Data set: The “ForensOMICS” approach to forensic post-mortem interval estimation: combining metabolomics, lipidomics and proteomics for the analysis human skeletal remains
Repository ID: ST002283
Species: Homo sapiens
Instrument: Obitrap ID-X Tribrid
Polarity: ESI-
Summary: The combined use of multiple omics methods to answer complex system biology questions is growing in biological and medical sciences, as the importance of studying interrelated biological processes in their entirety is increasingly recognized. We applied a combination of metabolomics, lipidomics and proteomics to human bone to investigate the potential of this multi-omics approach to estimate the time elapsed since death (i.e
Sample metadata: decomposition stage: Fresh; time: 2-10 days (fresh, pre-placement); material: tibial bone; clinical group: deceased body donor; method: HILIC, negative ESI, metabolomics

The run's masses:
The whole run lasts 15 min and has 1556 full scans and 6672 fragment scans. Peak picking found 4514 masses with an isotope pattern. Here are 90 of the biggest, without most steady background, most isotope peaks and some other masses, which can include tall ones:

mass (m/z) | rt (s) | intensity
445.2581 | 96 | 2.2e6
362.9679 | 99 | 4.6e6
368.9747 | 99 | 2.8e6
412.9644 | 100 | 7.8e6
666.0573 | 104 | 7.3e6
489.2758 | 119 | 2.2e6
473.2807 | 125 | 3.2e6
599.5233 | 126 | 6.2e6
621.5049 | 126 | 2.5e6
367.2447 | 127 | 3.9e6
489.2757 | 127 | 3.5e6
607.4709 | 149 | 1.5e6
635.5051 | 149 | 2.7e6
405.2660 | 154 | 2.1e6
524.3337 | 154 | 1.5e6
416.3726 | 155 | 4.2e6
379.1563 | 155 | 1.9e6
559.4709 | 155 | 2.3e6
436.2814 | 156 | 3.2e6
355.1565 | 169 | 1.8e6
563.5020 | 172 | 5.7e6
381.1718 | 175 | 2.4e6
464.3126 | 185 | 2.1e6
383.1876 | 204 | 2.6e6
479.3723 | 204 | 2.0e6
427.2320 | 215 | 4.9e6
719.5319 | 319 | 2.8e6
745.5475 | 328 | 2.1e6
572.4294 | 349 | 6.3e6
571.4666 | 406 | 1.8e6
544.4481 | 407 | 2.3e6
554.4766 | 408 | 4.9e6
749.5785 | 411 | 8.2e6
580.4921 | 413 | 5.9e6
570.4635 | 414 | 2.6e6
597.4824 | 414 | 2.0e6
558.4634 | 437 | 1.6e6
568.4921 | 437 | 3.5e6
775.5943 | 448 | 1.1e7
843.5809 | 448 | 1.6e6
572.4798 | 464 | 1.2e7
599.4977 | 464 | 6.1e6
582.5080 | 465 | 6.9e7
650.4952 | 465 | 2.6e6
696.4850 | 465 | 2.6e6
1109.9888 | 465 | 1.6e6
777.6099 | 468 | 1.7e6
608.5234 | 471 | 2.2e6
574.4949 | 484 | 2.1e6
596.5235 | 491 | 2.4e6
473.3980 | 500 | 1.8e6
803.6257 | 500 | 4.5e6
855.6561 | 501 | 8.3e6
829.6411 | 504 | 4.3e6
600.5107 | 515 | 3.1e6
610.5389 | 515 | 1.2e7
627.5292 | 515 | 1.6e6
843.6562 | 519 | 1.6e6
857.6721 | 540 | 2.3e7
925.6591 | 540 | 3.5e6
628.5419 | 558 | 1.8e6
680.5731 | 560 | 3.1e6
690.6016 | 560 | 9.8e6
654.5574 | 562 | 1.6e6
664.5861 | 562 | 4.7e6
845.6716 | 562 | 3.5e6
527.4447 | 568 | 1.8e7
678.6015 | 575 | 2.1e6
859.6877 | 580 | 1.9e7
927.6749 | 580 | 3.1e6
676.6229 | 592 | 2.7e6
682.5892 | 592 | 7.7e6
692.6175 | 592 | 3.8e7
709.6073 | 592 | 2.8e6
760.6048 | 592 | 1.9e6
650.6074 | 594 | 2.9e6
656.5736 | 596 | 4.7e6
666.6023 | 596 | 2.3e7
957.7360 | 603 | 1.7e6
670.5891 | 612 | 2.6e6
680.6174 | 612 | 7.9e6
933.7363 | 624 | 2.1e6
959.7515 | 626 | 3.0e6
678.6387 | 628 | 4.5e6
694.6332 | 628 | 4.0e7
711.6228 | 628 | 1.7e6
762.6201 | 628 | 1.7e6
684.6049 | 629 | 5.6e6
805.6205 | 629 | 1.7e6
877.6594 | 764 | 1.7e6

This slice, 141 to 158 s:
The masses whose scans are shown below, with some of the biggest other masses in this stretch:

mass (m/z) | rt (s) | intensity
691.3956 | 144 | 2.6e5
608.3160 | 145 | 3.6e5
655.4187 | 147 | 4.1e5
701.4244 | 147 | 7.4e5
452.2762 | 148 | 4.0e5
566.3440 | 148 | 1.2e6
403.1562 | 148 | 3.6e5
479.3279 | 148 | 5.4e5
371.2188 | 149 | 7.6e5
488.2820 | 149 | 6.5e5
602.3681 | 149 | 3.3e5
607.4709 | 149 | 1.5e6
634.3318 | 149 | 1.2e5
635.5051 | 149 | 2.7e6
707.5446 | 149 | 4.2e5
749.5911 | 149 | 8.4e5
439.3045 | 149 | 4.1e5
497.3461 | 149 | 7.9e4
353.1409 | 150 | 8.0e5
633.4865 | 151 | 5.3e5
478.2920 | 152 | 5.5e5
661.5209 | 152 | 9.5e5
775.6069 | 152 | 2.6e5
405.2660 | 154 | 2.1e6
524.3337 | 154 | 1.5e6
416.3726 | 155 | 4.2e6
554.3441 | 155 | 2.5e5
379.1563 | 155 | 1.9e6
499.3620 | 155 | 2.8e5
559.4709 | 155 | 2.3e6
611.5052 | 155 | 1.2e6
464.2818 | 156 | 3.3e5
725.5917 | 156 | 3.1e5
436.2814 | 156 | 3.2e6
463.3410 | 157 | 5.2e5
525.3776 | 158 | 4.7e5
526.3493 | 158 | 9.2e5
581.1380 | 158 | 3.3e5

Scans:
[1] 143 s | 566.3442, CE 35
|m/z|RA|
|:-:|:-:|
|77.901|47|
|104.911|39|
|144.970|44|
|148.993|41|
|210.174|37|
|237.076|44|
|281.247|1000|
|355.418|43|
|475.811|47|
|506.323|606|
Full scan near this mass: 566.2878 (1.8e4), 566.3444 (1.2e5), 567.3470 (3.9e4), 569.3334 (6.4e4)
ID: lysophosphatidylcholine; LPC 18:1; C26H52NO7P; [M+HCOO]-.
Peak assignments:
144.970: C4H2O4P-
237.076: C12H13O5-
281.247: C18H33O2-
506.323: C25H49NO7P- (loss of C2H4O2)

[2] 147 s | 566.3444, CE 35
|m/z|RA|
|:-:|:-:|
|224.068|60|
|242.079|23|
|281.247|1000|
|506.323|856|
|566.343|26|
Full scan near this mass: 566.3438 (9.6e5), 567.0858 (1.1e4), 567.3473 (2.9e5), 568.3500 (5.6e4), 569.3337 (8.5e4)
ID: Fragments are those of a lysophosphatidylcholine. Mass fits LPC 18:1, C26H52NO7P, as [M+HCOO]-. Double-bond position and branching are not determined.
Peak assignments:
224.068: C7H15NO5P-
281.247: C18H33O2-
506.323: C25H49NO7P- (loss of C2H4O2)
566.343: C27H53NO9P- (precursor)

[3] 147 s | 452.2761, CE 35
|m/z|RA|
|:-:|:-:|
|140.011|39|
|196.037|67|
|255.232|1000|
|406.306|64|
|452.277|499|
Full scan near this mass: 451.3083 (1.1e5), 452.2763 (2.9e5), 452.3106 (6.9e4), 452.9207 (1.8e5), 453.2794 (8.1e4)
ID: Fragments are those of a lysophosphatidylethanolamine. Mass fits LPE 16:0, C21H44NO7P, as [M-H]-. The spectrum gives chain length, not branching or attachment site.
Peak assignments:
196.037: C5H11NO5P-
255.232: C16H31O2-
452.277: C21H43NO7P- (precursor)

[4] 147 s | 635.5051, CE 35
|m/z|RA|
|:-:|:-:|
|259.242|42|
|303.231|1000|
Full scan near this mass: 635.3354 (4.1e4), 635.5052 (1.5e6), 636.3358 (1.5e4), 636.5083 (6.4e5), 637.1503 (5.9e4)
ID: [M-H]- of C42H68O4; a weak lead is CCC=CCC=CCC=CCC=CCCCCCCC(=O)OC(C=CCC=CCC=CCCCCC)CCCCCCCC(=O)O or something close to it. Confidence 0.61.
Peak assignments:
259.242: C19H31-
303.231: C20H31O2-

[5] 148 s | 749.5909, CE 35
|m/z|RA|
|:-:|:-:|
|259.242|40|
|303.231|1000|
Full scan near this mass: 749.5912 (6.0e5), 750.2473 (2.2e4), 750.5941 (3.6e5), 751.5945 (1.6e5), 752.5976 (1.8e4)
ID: Formula candidates: C45H81O8- 0.64; C52H77O3- 0.14; C40H81N2O10- 0.08. Top candidate: [M-H]- of C45H82O8. Under C45H81O8-: fragments: 303.231 C20H31O2-, 259.242 C19H31-. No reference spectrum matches.

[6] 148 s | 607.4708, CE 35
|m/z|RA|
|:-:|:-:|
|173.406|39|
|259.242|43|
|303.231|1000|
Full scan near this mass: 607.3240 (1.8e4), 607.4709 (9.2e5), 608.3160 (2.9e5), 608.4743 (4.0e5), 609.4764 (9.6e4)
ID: Composition C40H63O4-; not identified further. Confidence 1.00. Class: Fatty Acyls.
Peak assignments:
259.242: C19H31-
303.231: C20H31O2-

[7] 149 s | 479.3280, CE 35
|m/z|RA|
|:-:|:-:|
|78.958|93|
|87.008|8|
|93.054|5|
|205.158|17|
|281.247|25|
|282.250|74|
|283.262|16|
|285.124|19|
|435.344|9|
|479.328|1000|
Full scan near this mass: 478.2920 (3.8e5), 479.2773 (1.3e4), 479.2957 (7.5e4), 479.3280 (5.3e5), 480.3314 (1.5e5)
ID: No formula scored well. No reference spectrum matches.

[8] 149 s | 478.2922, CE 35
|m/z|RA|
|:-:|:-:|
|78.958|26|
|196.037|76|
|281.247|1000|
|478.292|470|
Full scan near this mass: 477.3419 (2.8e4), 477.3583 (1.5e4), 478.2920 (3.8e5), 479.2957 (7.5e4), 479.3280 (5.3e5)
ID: Level 3: LPE 18:1 | C23H46NO7P | [M-H]-.
Peak assignments:
196.037: C5H11NO5P-
281.247: C18H33O2-
478.292: C23H45NO7P- (precursor)

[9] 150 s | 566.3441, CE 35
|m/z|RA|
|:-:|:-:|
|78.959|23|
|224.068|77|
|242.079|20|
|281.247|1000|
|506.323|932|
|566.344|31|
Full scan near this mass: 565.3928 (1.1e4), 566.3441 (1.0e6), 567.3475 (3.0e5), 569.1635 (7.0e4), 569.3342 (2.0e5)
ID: Lipid: LPC 18:1 (C26H52NO7P, [M+HCOO]-).
Peak assignments:
224.068: C7H15NO5P-
281.247: C18H33O2-
506.323: C25H49NO7P- (loss of C2H4O2)
566.344: C27H53NO9P- (precursor)

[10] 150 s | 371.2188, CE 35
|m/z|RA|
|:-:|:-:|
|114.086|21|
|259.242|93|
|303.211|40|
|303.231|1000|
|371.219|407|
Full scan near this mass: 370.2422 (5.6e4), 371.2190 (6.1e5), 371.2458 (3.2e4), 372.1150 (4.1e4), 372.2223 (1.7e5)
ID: Formula candidates: C23H31O4- 0.53. Top candidate: [M-H]- of C23H32O4. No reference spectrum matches.

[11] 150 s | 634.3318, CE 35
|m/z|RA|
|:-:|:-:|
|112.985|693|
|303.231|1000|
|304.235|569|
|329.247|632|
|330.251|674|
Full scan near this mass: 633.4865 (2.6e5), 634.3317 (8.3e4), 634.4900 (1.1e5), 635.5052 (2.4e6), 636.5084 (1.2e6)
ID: Elutes with scan 1, and the two masses fit one molecule, C26H52NO7P, as [M+HCOO]- there and [M+HCOO+HCOONa]- here. So this ion is probably C28H54NNaO11P-.
Peak assignments:
112.985: C2H2NaO4-

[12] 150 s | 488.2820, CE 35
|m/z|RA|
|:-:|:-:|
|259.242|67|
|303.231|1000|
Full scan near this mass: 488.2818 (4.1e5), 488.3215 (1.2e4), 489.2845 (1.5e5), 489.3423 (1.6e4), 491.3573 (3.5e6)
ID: Formula candidates: C24H42NO9- 0.29. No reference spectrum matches.

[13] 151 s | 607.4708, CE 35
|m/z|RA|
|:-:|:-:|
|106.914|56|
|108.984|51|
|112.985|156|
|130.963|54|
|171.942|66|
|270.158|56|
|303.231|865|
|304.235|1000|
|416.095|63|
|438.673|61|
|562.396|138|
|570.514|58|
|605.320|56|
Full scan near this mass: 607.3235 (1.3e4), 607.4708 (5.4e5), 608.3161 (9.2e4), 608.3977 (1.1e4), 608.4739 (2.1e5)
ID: Tentative composition C40H63O4-. A better scan would help confirm this. Some main peaks are unassigned, so the spectrum may be mixed.

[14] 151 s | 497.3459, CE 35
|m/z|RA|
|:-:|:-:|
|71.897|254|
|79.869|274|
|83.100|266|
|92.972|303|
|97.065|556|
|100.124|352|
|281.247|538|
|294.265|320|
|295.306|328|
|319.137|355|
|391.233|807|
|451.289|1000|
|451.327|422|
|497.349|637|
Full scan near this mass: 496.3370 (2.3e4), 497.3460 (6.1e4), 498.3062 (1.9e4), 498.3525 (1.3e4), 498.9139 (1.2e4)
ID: Composition C28H49O7-; not identified further. A better scan would help confirm this. Some main peaks are unassigned, so the spectrum may be mixed.

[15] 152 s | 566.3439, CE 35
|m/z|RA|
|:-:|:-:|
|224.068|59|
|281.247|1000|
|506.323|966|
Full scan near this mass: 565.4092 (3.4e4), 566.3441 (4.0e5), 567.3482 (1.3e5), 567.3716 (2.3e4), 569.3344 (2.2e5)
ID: lysophosphatidylcholine; LPC 18:1; C26H52NO7P; [M+HCOO]-.
Peak assignments:
224.068: C7H15NO5P-
281.247: C18H33O2-
506.323: C25H49NO7P- (loss of C2H4O2)

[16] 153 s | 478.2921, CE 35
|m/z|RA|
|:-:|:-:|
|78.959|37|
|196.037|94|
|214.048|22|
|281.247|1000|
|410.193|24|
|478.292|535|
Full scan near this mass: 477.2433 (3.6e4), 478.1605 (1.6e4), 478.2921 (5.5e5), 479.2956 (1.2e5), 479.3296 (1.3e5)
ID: LPE 18:1, C23H46NO7P, [M-H]-; lysophosphatidylethanolamine by its class-specific fragments. The chain is known only by its carbons and double bonds.
Peak assignments:
196.037: C5H11NO5P-
281.247: C18H33O2-
478.292: C23H45NO7P- (precursor)

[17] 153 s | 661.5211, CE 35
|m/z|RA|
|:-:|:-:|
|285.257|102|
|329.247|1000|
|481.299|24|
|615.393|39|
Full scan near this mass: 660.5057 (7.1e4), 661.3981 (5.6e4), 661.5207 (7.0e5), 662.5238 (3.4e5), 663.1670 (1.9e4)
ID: Tentative composition C44H69O4-. Confidence 0.64.
Chance of each structure for C44H70O4 [M-H]-:
CCC=CCC=CCC=CCC=CCC=CCCCCCC(=O)OC(C=CCC=CCC=CCCCCC)CCCCCCCC(=O)O, p=45%
something else, p=55%
Peak assignments:
285.257: C21H33-
329.247: C22H33O2-

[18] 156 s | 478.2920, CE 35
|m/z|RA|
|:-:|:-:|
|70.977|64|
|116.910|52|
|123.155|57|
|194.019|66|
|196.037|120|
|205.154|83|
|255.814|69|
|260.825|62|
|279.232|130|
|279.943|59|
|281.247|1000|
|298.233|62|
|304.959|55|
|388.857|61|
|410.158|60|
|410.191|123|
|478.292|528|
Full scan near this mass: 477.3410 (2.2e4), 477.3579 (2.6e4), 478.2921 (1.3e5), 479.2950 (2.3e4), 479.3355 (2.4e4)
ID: Fragments are those of a lysophosphatidylethanolamine. Mass fits LPE 18:1, C23H46NO7P, as [M-H]-.
Peak assignments:
196.037: C5H11NO5P-
279.232: C18H31O2-
281.247: C18H33O2-
478.292: C23H45NO7P- (precursor)

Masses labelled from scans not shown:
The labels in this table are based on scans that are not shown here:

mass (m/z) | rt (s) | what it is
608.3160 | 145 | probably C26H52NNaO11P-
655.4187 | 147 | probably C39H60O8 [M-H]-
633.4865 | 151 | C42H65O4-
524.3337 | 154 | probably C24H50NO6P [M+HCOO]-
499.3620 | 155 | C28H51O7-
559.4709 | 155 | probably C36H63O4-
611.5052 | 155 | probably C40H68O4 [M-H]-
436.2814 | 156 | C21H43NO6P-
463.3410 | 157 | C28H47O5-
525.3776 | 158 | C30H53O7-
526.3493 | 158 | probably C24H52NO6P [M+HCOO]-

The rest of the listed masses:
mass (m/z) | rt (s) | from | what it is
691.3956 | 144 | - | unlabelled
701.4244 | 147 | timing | probably [M+HCOO]- of the molecule that gives 655.4187 (C39H60O8)
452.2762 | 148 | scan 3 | LPE 16:0, C21H44NO7P [M-H]-
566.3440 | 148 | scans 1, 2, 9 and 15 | LPC 18:1, C26H52NO7P [M+HCOO]-
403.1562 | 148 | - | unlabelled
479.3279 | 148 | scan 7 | unlabelled
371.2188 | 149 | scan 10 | unlabelled
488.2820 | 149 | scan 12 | unlabelled
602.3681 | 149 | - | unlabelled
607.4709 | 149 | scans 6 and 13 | C40H63O4-
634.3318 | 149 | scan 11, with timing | probably [M+HCOO+HCOONa]- of the molecule that gives 566.3440 (LPC 18:1)
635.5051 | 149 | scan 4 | tentatively CCC=CCC=CCC=CCC=CCCCCCCC(=O)OC(C=CCC=CCC=CCCCCC)CCCCCCCC(=O)O or an isomer, C42H68O4 [M-H]-
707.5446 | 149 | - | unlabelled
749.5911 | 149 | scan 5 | unlabelled
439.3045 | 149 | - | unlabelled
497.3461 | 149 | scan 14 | probably C28H49O7- (the spectrum may be mixed)
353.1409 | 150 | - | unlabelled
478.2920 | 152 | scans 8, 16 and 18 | LPE 18:1, C23H46NO7P [M-H]-
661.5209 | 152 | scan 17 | tentatively C44H69O4-
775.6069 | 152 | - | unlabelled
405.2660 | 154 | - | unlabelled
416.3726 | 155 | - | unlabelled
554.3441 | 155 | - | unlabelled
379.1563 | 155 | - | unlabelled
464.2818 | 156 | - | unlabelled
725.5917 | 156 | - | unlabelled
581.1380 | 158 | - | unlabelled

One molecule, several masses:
- At 147 s, 2 masses probably come from one molecule, C39H60O8: 655.4187 [M-H]- and 701.4244 [M+HCOO]-.
- At 148 s, 2 masses probably come from one molecule, LPC 18:1 (C26H52NO7P): 566.3440 [M+HCOO]- and 634.3318 [M+HCOO+HCOONa]-.